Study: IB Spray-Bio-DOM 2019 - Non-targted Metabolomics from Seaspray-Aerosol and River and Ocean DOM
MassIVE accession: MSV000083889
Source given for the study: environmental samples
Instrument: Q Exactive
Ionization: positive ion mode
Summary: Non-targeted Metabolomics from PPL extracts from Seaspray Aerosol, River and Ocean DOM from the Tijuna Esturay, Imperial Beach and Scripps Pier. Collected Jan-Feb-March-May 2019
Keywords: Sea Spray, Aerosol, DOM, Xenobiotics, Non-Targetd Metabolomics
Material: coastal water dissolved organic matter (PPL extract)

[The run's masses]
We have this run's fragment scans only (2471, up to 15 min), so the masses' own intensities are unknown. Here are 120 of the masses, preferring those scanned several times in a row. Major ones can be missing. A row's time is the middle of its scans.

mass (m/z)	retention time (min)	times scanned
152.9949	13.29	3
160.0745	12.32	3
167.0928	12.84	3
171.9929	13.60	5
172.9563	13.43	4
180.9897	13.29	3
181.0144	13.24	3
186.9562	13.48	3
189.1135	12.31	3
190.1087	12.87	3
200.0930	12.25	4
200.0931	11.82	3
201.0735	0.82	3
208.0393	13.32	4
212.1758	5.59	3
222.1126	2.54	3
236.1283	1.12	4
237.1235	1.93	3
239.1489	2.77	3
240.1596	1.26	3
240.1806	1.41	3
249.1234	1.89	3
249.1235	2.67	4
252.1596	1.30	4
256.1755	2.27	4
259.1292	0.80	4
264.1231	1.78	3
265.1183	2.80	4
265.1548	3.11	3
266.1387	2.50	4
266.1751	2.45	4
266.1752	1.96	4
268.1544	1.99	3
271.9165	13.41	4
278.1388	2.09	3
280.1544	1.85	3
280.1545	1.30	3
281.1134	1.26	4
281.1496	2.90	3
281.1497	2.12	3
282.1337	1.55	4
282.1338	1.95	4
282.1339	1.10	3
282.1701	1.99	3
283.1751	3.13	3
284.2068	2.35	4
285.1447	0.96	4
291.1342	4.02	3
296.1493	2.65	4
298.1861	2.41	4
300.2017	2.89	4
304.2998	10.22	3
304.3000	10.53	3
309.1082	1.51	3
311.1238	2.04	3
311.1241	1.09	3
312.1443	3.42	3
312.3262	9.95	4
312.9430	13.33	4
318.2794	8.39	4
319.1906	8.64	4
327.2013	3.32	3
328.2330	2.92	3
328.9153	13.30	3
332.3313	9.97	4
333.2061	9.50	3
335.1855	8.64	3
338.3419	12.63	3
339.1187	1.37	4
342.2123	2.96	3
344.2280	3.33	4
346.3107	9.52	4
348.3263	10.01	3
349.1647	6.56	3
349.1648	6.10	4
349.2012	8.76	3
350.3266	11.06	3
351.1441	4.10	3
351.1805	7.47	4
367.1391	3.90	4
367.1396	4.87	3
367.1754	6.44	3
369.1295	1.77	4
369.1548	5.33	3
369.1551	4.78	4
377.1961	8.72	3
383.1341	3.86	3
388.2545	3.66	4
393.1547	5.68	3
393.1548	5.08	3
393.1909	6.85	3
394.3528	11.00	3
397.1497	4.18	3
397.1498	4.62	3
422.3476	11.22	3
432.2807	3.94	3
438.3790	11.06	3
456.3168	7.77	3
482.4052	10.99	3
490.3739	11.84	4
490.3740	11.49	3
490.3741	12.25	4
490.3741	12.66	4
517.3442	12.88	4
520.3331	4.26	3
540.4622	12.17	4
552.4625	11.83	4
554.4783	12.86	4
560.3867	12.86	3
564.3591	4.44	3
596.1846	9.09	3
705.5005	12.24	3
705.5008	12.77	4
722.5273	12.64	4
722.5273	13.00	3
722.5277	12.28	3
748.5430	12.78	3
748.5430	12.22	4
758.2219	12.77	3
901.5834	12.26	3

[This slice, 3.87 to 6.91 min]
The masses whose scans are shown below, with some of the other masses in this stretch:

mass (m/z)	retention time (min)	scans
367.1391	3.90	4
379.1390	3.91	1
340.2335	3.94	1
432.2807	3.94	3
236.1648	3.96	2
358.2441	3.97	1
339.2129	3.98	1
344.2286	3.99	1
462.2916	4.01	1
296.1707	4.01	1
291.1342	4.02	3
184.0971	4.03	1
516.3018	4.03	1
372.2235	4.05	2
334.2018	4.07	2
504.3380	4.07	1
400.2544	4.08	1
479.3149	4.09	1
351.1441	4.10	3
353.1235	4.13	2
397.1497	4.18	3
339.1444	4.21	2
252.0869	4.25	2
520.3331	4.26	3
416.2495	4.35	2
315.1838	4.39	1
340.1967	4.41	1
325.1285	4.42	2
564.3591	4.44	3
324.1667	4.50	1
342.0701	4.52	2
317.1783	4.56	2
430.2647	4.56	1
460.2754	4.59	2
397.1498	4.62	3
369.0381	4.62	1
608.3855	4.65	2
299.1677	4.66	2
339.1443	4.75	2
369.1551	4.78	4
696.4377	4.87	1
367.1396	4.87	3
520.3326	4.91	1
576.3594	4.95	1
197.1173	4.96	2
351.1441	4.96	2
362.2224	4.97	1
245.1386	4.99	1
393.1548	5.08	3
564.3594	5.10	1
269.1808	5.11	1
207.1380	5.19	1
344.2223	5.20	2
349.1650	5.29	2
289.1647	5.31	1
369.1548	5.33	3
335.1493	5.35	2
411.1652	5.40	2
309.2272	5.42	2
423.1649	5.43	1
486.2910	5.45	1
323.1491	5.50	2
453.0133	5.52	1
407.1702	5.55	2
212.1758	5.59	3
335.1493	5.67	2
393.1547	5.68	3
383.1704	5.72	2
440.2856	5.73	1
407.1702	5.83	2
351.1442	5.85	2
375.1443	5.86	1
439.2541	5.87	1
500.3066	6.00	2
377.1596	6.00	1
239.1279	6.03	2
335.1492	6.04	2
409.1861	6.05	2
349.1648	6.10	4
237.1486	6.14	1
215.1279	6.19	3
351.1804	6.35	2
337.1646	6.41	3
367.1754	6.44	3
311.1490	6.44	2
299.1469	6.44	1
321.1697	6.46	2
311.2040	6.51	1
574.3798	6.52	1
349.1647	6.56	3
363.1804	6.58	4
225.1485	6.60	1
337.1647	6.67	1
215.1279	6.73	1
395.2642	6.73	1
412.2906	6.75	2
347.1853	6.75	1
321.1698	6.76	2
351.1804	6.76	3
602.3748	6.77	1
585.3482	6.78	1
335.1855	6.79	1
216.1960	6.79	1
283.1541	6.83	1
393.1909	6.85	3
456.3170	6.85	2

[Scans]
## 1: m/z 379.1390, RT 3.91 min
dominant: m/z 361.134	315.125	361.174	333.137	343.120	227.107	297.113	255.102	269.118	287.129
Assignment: Tentative composition C19H23O8+. Another ion of the same compound would help confirm this. (p = 0.80).
Annotated peaks:
- 227.107: C15H15O2+
- 255.102: C16H15O3+
- 269.118: C17H17O3+
- 297.113: C18H17O4+

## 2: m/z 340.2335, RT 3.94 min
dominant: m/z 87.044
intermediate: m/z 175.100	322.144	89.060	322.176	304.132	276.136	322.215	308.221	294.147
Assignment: Tentative composition C15H34NO7+. Another ion of the same compound would help confirm this. (p = 0.85).
Annotated peaks:
- 87.044: C4H7O2+
- 89.060: C4H9O2+

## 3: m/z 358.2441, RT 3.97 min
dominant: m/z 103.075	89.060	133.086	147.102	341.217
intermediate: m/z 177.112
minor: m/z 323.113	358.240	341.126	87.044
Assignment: [M+NH4]+ of C15H32O8, probably COCCOCCOCCOCCOCCOCCOCCO. (p = 0.75).
Possible structures for C15H32O8 [M+NH4]+ (probability):
- COCCOCCOCCOCCOCCOCCOCCO: 0.75
- none of these: 0.25
Annotated peaks:
- 89.060: C4H9O2+
- 103.075: C5H11O2+ from *CCOCCOC
- 133.086: C6H13O3+
- 147.102: C7H15O3+ from *CCOCCOCCOC
- 177.112: C8H17O4+
- 341.217: C15H33O8+
- 358.240: precursor

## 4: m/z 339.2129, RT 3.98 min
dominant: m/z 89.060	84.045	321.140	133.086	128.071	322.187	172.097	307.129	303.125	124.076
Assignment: Tentative composition C14H31N2O7+. Another ion of the same compound would help confirm this. (p = 0.55).
Annotated peaks:
- 84.045: C4H6NO+
- 89.060: C4H9O2+
- 124.076: C7H10NO+
- 128.071: C6H10NO2+
- 133.086: C6H13O3+
- 172.097: C8H14NO3+
- 322.187: C14H28NO7+

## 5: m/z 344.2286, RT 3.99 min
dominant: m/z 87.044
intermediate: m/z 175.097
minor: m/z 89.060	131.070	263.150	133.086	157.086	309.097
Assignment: [M+NH4]+ of C14H30O8; a weak lead is heptaethylene glycol, OCCOCCOCCOCCOCCOCCOCCO or something close to it. (p = 0.69).
Possible structures for C14H30O8 [M+NH4]+ (probability):
- heptaethylene glycol, OCCOCCOCCOCCOCCOCCOCCO: 0.35
- none of these: 0.65
Annotated peaks:
- 87.044: C4H7O2+
- 89.060: C4H9O2+
- 131.070: C6H11O3+
- 175.097: C8H15O4+
- 263.150: C12H23O6+

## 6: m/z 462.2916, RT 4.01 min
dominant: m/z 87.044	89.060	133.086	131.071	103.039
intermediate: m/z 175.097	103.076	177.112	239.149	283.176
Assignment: [M+NH4]+ of C19H40O11; a weak lead is OCCOCCOCCOCCOCCOCCOCCOCCOCCOCO or something close to it. (p = 0.51).
Annotated peaks:
- 87.044: C4H7O2+
- 89.060: C4H9O2+
- 103.039: C4H7O3+
- 103.076: C5H11O2+
- 131.071: C6H11O3+
- 133.086: C6H13O3+
- 175.097: C8H15O4+
- 177.112: C8H17O4+
- 239.149: C10H23O6+
- 283.176: C12H27O7+

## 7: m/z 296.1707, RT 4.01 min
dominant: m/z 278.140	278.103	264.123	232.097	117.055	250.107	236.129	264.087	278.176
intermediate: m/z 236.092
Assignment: The ion is C12H26NO7+. This scan alone may not settle the call.

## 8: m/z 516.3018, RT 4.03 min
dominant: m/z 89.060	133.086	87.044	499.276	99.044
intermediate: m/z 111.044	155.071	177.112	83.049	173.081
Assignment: Tentative composition C22H46NO12+. (p = 0.69).
Possible structures for C22H42O12 [M+NH4]+ (probability):
- OCCOCCOCCOCCOC1COC2C(OCCOCCOCCOCCO)COC12: 0.28
- O=C(CCCCC(=O)OCCOCCOCCOCCO)OCCOCCOCCOCCO: 0.06
- OCCOCCOCCOCCOCCOC1COC2C(OCCOCCOCCO)COC12 (in silico): 0.03
- none of these: 0.63
Annotated peaks:
- 83.049: C5H7O+
- 87.044: C4H7O2+
- 89.060: C4H9O2+
- 99.044: C5H7O2+
- 111.044: C6H7O2+
- 133.086: C6H13O3+
- 155.071: C8H11O3+
- 173.081: C8H13O4+
- 177.112: C8H17O4+
- 499.276: C22H43O12+

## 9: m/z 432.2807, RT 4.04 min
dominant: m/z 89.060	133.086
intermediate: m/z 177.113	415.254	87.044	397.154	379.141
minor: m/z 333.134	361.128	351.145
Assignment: [M+NH4]+ of C18H38O10; probably Nonaethylene glycol, OCCOCCOCCOCCOCCOCCOCCOCCOCCO or a near isomer. (p = 0.84). Likely class: Organooxygen compounds.
Possible structures for C18H38O10 [M+NH4]+ (probability):
- Nonaethylene glycol, OCCOCCOCCOCCOCCOCCOCCOCCOCCO: 0.37
- none of these: 0.63
Annotated peaks:
- 87.044: C4H7O2+
- 89.060: C4H9O2+
- 133.086: C6H13O3+
- 177.113: C8H17O4+
- 415.254: C18H39O10+

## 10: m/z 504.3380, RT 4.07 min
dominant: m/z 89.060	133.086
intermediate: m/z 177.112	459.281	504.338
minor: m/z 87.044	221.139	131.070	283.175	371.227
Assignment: Tentatively CCOCCOCCOCCOCCOCCOCCOCCOCCOCCOCCO (C22H46O11, [M+NH4]+). (p = 0.64). Likely class: Organooxygen compounds.
Possible structures for C22H46O11 [M+NH4]+ (probability):
- CCOCCOCCOCCOCCOCCOCCOCCOCCOCCOCCO: 0.64
- OCCOCCOCCOCCOCCCCOCCOCCOCCOCCOCCO: 0.03
- none of these: 0.33
Annotated peaks:
- 87.044: C4H7O2+
- 89.060: C4H9O2+
- 133.086: C6H13O3+
- 177.112: C8H17O4+
- 221.139: C10H21O5+
- 459.281: C20H43O11+
- 504.338: precursor

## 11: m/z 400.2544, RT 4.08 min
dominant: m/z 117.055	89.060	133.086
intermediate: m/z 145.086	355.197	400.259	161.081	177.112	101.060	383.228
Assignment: C17H38NO9+; most likely C17H34O9 as [M+NH4]+. No structure assigned. (p = 0.84).
Possible structures for C17H34O9 [M+NH4]+ (probability):
- CCOCCOCCOCCOCCOCCOCCOCC(=O)OC: 0.50
- CCOC(=O)CCOCCOCCOCCOCCOCCOCCO: 0.14
- none of these: 0.36
Annotated peaks:
- 89.060: C4H9O2+
- 101.060: C5H9O2+
- 117.055: C5H9O3+
- 133.086: C6H13O3+
- 145.086: C7H13O3+
- 161.081: C7H13O4+
- 177.112: C8H17O4+
- 355.197: C15H31O9+
- 383.228: C17H35O9+

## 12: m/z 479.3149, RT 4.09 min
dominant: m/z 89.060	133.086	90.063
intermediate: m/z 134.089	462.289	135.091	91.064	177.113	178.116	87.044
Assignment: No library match. No confident formula. Precursor loses NH3 to 462.289. By mass alone: 133.086 C6H13O3+, 89.060 C4H9O2+, 87.044 C4H7O2+.

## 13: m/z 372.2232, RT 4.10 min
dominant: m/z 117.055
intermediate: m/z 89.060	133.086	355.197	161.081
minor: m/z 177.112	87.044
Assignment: [M+NH4]+ of C15H30O9, probably COC(=O)COCCOCCOCCOCCOCCOCCO. (p = 0.73).
Possible structures for C15H30O9 [M+NH4]+ (probability):
- COC(=O)COCCOCCOCCOCCOCCOCCO: 0.73
- O=C(O)CCOCCOCCOCCOCCOCCOCCO: 0.05
- none of these: 0.22
Annotated peaks:
- 89.060: C4H9O2+ from *CCOCCO
- 117.055: C5H9O3+
- 133.086: C6H13O3+ from *CCOCCOCCO
- 161.081: C7H13O4+
- 177.112: C8H17O4+ from *CCOCCOCCOCCO
- 355.197: C15H31O9+

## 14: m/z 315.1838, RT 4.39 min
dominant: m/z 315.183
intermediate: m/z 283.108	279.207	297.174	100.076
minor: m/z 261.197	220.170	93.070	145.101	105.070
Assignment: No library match. No confident formula. Precursor loses HCl to 279.207. By mass alone: 145.101 C11H13+, 105.070 C8H9+, 100.076 C5H10NO+, 93.070 C7H9+.

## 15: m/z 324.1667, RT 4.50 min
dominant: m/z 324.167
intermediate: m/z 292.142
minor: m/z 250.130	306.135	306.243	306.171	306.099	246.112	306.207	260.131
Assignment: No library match. No confident formula.

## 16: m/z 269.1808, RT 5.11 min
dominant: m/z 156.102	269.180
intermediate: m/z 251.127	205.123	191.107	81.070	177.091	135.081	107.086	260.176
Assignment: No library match. No confident formula.

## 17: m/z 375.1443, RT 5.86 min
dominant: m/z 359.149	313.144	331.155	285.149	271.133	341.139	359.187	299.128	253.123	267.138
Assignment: Tentative composition C20H23O7+. (p = 0.82).
Annotated peaks:
- 253.123: C17H17O2+
- 267.138: C18H19O2+
- 271.133: C17H19O3+
- 285.149: C18H21O3+
- 299.128: C18H19O4+
- 313.144: C19H21O4+
- 331.155: C19H23O5+

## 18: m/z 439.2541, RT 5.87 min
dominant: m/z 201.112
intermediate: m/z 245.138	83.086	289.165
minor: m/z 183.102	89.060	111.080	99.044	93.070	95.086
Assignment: Tentative composition C20H39O10+. Another ion of the same compound would help confirm this. (p = 0.77).
Annotated peaks:
- 83.086: C6H11+
- 89.060: C4H9O2+
- 99.044: C5H7O2+
- 111.080: C7H11O+
- 183.102: C10H15O3+
- 201.112: C10H17O4+
- 245.138: C12H21O5+
- 289.165: C14H25O6+

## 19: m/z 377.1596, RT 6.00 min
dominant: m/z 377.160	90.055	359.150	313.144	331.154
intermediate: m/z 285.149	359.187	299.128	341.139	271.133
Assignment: The ion is C20H25O7+. (p = 1.00).
Annotated peaks:
- 271.133: C17H19O3+
- 285.149: C18H21O3+
- 299.128: C18H19O4+
- 313.144: C19H21O4+
- 331.154: C19H23O5+
- 341.139: C20H21O5+
- 359.150: C20H23O6+
- 377.160: precursor

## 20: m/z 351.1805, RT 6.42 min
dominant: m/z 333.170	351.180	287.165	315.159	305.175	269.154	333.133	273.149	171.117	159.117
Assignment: C19H27O6+; most likely C19H26O6 as [M+H]+. No structure assigned. (p = 0.93).
Annotated peaks:
- 159.117: C12H15+
- 171.117: C13H15+
- 269.154: C18H21O2+
- 273.149: C17H21O3+
- 287.165: C18H23O3+
- 305.175: C18H25O4+
- 315.159: C19H23O4+
- 333.170: C19H25O5+
- 351.180: precursor

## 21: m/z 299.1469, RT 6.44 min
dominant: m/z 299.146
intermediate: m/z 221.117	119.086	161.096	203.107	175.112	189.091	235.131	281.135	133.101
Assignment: Tentative composition C13H24NaO6+. Another ion of the same compound would help confirm this. (p = 0.63).
Annotated peaks:
- 119.086: C9H11+
- 133.101: C10H13+
- 161.096: C11H13O+
- 175.112: C12H15O+
- 189.091: C12H13O2+
- 203.107: C13H15O2+
- 221.117: C13H17O3+
- 235.131: C12H20NaO3+
- 299.146: precursor

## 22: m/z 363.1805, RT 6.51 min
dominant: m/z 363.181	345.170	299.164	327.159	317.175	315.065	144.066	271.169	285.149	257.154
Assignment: C20H27O6+; most likely C20H26O6 as [M+H]+. No structure assigned. (p = 0.90).
Annotated peaks:
- 257.154: C17H21O2+
- 271.169: C18H23O2+
- 285.149: C18H21O3+
- 299.164: C19H23O3+
- 317.175: C19H25O4+
- 327.159: C20H23O4+
- 345.170: C20H25O5+
- 363.181: precursor

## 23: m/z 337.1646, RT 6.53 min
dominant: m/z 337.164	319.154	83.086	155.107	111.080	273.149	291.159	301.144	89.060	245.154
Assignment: C18H25O6+; most likely C18H24O6 as [M+H]+. No structure assigned. (p = 0.95).
Annotated peaks:
- 83.086: C6H11+
- 89.060: C4H9O2+
- 111.080: C7H11O+
- 155.107: C9H15O2+
- 245.154: C16H21O2+
- 273.149: C17H21O3+
- 291.159: C17H23O4+
- 301.144: C18H21O4+
- 319.154: C18H23O5+
- 337.164: precursor

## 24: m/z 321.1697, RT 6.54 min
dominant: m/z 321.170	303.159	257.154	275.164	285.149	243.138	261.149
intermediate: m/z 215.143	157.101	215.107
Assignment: The ion is C18H25O5+. (p = 1.00).
Annotated peaks:
- 157.101: C12H13+
- 215.107: C14H15O2+
- 215.143: C15H19O+
- 243.138: C16H19O2+
- 257.154: C17H21O2+
- 261.149: C16H21O3+
- 275.164: C17H23O3+
- 285.149: C18H21O3+
- 303.159: C18H23O4+
- 321.170: precursor

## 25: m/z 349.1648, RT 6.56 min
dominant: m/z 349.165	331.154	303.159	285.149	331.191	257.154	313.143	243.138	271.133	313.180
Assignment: The ion is C19H25O6+. (p = 1.00).
Annotated peaks:
- 243.138: C16H19O2+
- 257.154: C17H21O2+
- 271.133: C17H19O3+
- 285.149: C18H21O3+
- 303.159: C18H23O4+
- 313.143: C19H21O4+
- 331.154: C19H23O5+
- 349.165: precursor

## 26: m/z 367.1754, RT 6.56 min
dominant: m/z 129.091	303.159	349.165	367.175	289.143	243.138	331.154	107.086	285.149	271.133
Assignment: C19H27O7+; most likely C19H26O7 as [M+H]+. No structure assigned. (p = 0.94).
Annotated peaks:
- 107.086: C8H11+
- 129.091: C7H13O2+
- 243.138: C16H19O2+
- 271.133: C17H19O3+
- 285.149: C18H21O3+
- 289.143: C17H21O4+
- 303.159: C18H23O4+
- 331.154: C19H23O5+
- 349.165: C19H25O6+
- 367.175: precursor

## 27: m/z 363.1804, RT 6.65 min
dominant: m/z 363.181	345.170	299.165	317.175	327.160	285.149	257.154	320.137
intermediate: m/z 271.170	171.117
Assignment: C20H27O6+; most likely C20H26O6 as [M+H]+. No structure assigned. (p = 0.89).
Annotated peaks:
- 171.117: C13H15+
- 257.154: C17H21O2+
- 271.170: C18H23O2+
- 285.149: C18H21O3+
- 299.165: C19H23O3+
- 317.175: C19H25O4+
- 327.160: C20H23O4+
- 345.170: C20H25O5+
- 363.181: precursor

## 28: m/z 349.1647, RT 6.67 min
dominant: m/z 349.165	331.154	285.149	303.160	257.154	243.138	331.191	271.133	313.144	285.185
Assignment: C19H25O6+; most likely C19H24O6 as [M+H]+. No structure assigned. (p = 0.86).
Annotated peaks:
- 243.138: C16H19O2+
- 257.154: C17H21O2+
- 271.133: C17H19O3+
- 285.149: C18H21O3+
- 303.160: C18H23O4+
- 313.144: C19H21O4+
- 331.154: C19H23O5+
- 349.165: precursor

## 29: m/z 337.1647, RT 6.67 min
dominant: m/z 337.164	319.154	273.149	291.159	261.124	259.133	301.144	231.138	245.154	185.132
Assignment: C18H25O6+; most likely C18H24O6 as [M+H]+. No structure assigned. (p = 0.97).
Annotated peaks:
- 185.132: C14H17+
- 231.138: C15H19O2+
- 245.154: C16H21O2+
- 259.133: C16H19O3+
- 273.149: C17H21O3+
- 291.159: C17H23O4+
- 301.144: C18H21O4+
- 319.154: C18H23O5+
- 337.164: precursor

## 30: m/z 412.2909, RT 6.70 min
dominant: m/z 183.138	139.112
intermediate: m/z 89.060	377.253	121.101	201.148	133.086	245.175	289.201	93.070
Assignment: C19H42NO8+; most likely C19H38O8 as [M+NH4]+. No structure assigned. (p = 0.99).
Annotated peaks:
- 89.060: C4H9O2+
- 93.070: C7H9+
- 121.101: C9H13+
- 133.086: C6H13O3+
- 139.112: C9H15O+
- 183.138: C11H19O2+
- 201.148: C11H21O3+
- 377.253: C19H37O7+

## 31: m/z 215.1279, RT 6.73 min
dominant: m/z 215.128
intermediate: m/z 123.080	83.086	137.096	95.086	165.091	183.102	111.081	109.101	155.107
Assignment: The ion is C11H19O4+. (p = 0.99).
Annotated peaks:
- 83.086: C6H11+
- 95.086: C7H11+
- 109.101: C8H13+
- 111.081: C7H11O+
- 123.080: C8H11O+
- 137.096: C9H13O+
- 155.107: C9H15O2+
- 165.091: C10H13O2+
- 183.102: C10H15O3+
- 215.128: precursor

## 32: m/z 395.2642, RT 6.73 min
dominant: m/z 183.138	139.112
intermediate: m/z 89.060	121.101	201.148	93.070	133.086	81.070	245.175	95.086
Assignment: Elutes with scan 30, and the two masses fit one molecule, C19H38O8, as [M+NH4]+ there and [M+H]+ here. The ion is then C19H39O8+.
Annotated peaks:
- 81.070: C6H9+
- 89.060: C4H9O2+
- 93.070: C7H9+
- 95.086: C7H11+
- 121.101: C9H13+
- 133.086: C6H13O3+
- 139.112: C9H15O+
- 183.138: C11H19O2+
- 201.148: C11H21O3+
- 245.175: C13H25O4+

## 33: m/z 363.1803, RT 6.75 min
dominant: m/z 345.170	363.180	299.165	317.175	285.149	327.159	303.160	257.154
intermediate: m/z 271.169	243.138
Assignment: C20H27O6+; most likely C20H26O6 as [M+H]+. No structure assigned. (p = 0.93).
Annotated peaks:
- 243.138: C16H19O2+
- 257.154: C17H21O2+
- 271.169: C18H23O2+
- 285.149: C18H21O3+
- 299.165: C19H23O3+
- 303.160: C18H23O4+
- 317.175: C19H25O4+
- 327.159: C20H23O4+
- 345.170: C20H25O5+
- 363.180: precursor

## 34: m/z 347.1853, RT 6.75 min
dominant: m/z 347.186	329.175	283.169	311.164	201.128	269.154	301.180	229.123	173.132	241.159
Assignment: The ion is C20H27O5+. (p = 1.00).
Annotated peaks:
- 173.132: C13H17+
- 201.128: C14H17O+
- 229.123: C15H17O2+
- 241.159: C17H21O+
- 269.154: C18H21O2+
- 283.169: C19H23O2+
- 301.180: C19H25O3+
- 311.164: C20H23O3+
- 329.175: C20H25O4+
- 347.186: precursor

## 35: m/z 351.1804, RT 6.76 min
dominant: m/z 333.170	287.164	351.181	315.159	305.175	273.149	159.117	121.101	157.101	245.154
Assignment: C19H27O6+; most likely C19H26O6 as [M+H]+. No structure assigned. (p = 0.93).
Annotated peaks:
- 121.101: C9H13+
- 157.101: C12H13+
- 159.117: C12H15+
- 245.154: C16H21O2+
- 273.149: C17H21O3+
- 287.164: C18H23O3+
- 305.175: C18H25O4+
- 315.159: C19H23O4+
- 333.170: C19H25O5+
- 351.181: precursor

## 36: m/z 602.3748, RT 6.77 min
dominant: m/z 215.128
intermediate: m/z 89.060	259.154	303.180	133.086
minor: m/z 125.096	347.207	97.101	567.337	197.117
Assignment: C27H56NO13+; most likely C27H52O13 as [M+NH4]+. No structure assigned. (p = 0.98).
Possible structures for C27H52O13 [M+NH4]+ (probability):
- O=C(O)CCCCCCCC(=O)OCCOCCOCCOCCOCCOCCOCCOCCOCCO (in silico): 0.15
- O=C(CCCCCCCC(=O)OCCOCCOCCOCCOCCO)OCCOCCOCCOCCO (in silico): 0.07
- none of these: 0.78
Annotated peaks:
- 89.060: C4H9O2+
- 97.101: C7H13+
- 125.096: C8H13O+
- 133.086: C6H13O3+
- 215.128: C11H19O4+
- 259.154: C13H23O5+
- 303.180: C15H27O6+

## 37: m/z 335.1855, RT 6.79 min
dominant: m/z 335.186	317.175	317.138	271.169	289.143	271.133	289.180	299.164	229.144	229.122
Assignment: The ion is C19H27O5+. (p = 1.00).
Annotated peaks:
- 229.122: C15H17O2+
- 229.144: C12H21O4+
- 271.133: C17H19O3+
- 271.169: C18H23O2+
- 289.143: C17H21O4+
- 289.180: C18H25O3+
- 299.164: C19H23O3+
- 317.175: C19H25O4+
- 335.186: precursor

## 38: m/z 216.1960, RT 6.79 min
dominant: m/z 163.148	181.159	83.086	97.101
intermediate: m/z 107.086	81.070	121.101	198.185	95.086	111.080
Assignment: The ion is C12H26NO2+. (p = 1.00).
Annotated peaks:
- 81.070: C6H9+
- 83.086: C6H11+
- 95.086: C7H11+
- 97.101: C7H13+
- 107.086: C8H11+
- 111.080: C7H11O+
- 121.101: C9H13+
- 163.148: C12H19+
- 181.159: C12H21O+
- 198.185: C12H24NO+

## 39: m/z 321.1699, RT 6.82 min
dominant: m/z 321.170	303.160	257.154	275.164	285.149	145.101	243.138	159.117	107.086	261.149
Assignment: C18H25O5+; most likely C18H24O5 as [M+H]+. No structure assigned. (p = 0.88).
Annotated peaks:
- 107.086: C8H11+
- 145.101: C11H13+
- 159.117: C12H15+
- 243.138: C16H19O2+
- 257.154: C17H21O2+
- 261.149: C16H21O3+
- 275.164: C17H23O3+
- 285.149: C18H21O3+
- 303.160: C18H23O4+
- 321.170: precursor

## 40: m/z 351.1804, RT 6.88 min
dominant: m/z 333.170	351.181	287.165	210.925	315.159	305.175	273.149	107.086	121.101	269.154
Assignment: C19H27O6+; most likely C19H26O6 as [M+H]+. No structure assigned. (p = 0.91).
Annotated peaks:
- 107.086: C8H11+
- 121.101: C9H13+
- 269.154: C18H21O2+
- 273.149: C17H21O3+
- 287.165: C18H23O3+
- 305.175: C18H25O4+
- 315.159: C19H23O4+
- 333.170: C19H25O5+
- 351.181: precursor

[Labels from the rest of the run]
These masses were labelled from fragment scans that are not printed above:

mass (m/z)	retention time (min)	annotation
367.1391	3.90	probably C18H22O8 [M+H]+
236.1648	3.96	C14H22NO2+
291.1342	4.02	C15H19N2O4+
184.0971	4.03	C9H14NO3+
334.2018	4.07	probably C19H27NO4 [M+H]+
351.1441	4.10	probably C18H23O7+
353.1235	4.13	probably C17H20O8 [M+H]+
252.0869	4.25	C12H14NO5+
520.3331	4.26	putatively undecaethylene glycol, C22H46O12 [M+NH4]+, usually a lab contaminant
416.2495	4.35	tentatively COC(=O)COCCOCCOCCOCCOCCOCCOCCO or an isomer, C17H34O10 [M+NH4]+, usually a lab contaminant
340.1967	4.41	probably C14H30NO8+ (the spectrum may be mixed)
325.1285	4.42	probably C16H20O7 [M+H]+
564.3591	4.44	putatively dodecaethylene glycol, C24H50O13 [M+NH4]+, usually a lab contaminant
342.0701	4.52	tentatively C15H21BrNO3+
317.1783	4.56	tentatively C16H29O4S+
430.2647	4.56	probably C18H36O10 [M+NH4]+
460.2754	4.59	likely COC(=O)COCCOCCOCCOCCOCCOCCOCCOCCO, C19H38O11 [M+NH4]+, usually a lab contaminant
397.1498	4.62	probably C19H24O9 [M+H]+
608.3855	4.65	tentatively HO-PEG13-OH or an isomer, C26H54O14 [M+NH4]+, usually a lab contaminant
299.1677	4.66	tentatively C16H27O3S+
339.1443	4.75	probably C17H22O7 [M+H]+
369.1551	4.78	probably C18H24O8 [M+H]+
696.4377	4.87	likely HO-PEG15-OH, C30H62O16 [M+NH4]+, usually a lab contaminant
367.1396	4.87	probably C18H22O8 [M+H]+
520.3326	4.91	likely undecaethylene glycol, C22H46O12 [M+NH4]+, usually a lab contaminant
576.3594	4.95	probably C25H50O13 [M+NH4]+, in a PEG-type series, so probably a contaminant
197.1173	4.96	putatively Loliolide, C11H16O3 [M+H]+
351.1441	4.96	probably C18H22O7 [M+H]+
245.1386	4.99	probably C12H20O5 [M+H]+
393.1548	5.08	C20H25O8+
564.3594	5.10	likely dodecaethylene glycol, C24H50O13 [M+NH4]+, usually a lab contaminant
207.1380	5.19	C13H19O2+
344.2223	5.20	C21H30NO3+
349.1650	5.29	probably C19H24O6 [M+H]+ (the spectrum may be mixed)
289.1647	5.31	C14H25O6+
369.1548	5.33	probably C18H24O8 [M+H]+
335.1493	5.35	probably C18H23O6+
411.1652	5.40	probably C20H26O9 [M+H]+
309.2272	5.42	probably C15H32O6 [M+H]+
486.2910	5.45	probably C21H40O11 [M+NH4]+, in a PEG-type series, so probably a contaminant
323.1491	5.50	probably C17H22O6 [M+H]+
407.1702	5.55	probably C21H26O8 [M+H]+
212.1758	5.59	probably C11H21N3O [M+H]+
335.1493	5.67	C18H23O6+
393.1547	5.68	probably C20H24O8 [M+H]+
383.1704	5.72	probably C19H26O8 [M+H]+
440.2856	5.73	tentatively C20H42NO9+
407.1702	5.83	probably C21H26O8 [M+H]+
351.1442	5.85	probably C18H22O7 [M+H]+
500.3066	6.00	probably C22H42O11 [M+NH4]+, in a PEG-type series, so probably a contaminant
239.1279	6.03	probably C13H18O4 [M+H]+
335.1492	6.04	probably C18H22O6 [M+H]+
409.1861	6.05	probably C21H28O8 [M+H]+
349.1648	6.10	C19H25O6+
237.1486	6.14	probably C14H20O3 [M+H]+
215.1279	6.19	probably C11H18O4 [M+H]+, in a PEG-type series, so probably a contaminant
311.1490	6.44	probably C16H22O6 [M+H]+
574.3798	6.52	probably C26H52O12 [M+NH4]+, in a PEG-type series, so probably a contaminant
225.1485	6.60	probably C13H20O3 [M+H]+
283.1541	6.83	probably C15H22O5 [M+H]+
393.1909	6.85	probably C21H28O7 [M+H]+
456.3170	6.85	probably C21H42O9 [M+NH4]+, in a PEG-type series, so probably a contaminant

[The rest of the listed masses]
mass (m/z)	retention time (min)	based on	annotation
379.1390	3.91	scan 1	tentatively C19H23O8+
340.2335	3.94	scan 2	tentatively C15H34NO7+
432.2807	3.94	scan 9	likely Nonaethylene glycol or an isomer, C18H38O10 [M+NH4]+, usually a lab contaminant
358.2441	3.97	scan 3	likely COCCOCCOCCOCCOCCOCCOCCO, C15H32O8 [M+NH4]+, usually a lab contaminant
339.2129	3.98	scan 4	tentatively C14H31N2O7+
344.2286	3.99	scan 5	tentatively heptaethylene glycol or an isomer, C14H30O8 [M+NH4]+, usually a lab contaminant
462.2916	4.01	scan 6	tentatively OCCOCCOCCOCCOCCOCCOCCOCCOCCOCO or an isomer, C19H40O11 [M+NH4]+, usually a lab contaminant
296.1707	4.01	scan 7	probably C12H26NO7+
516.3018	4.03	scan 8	tentatively C22H46NO12+, in a PEG-type series, so probably a contaminant
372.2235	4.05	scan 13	likely COC(=O)COCCOCCOCCOCCOCCOCCO, C15H30O9 [M+NH4]+, usually a lab contaminant
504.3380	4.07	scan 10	tentatively CCOCCOCCOCCOCCOCCOCCOCCOCCOCCOCCO, C22H46O11 [M+NH4]+, usually a lab contaminant
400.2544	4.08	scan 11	probably C17H34O9 [M+NH4]+, in a PEG-type series, so probably a contaminant
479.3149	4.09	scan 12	unassigned
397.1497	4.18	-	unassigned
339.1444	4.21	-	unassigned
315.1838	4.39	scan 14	unassigned
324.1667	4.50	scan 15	unassigned
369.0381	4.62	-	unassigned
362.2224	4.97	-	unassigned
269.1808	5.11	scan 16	unassigned
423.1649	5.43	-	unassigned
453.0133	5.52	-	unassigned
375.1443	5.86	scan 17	tentatively C20H23O7+
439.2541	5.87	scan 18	tentatively C20H39O10+
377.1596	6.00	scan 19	C20H25O7+
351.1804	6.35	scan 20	probably C19H26O6 [M+H]+
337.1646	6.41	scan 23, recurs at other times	probably C18H24O6 [M+H]+ (perhaps background, or a peak's tail)
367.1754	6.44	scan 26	probably C19H26O7 [M+H]+
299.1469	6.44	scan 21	tentatively C13H24NaO6+
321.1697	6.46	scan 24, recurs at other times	C18H25O5+ (perhaps background, or a peak's tail)
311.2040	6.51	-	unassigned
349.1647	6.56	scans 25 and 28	probably C19H24O6 [M+H]+
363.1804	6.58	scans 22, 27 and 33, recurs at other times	probably C20H26O6 [M+H]+ (perhaps background, or a peak's tail)
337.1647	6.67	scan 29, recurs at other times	probably C18H24O6 [M+H]+ (perhaps background, or a peak's tail)
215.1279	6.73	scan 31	C11H19O4+, in a PEG-type series, so probably a contaminant
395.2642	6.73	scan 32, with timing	probably [M+H]+ of the molecule that gives 412.2906 (C19H38O8), in a PEG-type series, so probably a contaminant
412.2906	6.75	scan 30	probably C19H38O8 [M+NH4]+, in a PEG-type series, so probably a contaminant
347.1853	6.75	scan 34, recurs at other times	C20H27O5+ (perhaps background, or a peak's tail)
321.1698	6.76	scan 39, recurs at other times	probably C18H24O5 [M+H]+ (perhaps background, or a peak's tail)
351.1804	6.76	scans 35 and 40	probably C19H26O6 [M+H]+
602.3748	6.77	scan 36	probably C27H52O13 [M+NH4]+, in a PEG-type series, so probably a contaminant
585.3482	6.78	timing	probably [M+H]+ of the molecule that gives 602.3748 (C27H52O13), in a PEG-type series, so probably a contaminant
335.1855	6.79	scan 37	C19H27O5+
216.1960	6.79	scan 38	C12H26NO2+

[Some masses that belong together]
- At 6.75 min, 2 masses probably come from one molecule, C19H38O8, in a PEG-type series, so probably a contaminant: 412.2906 [M+NH4]+ and 395.2642 [M+H]+.
- At 6.77 min, 2 masses probably come from one molecule, C27H52O13, in a PEG-type series, so probably a contaminant: 602.3748 [M+NH4]+ and 585.3482 [M+H]+.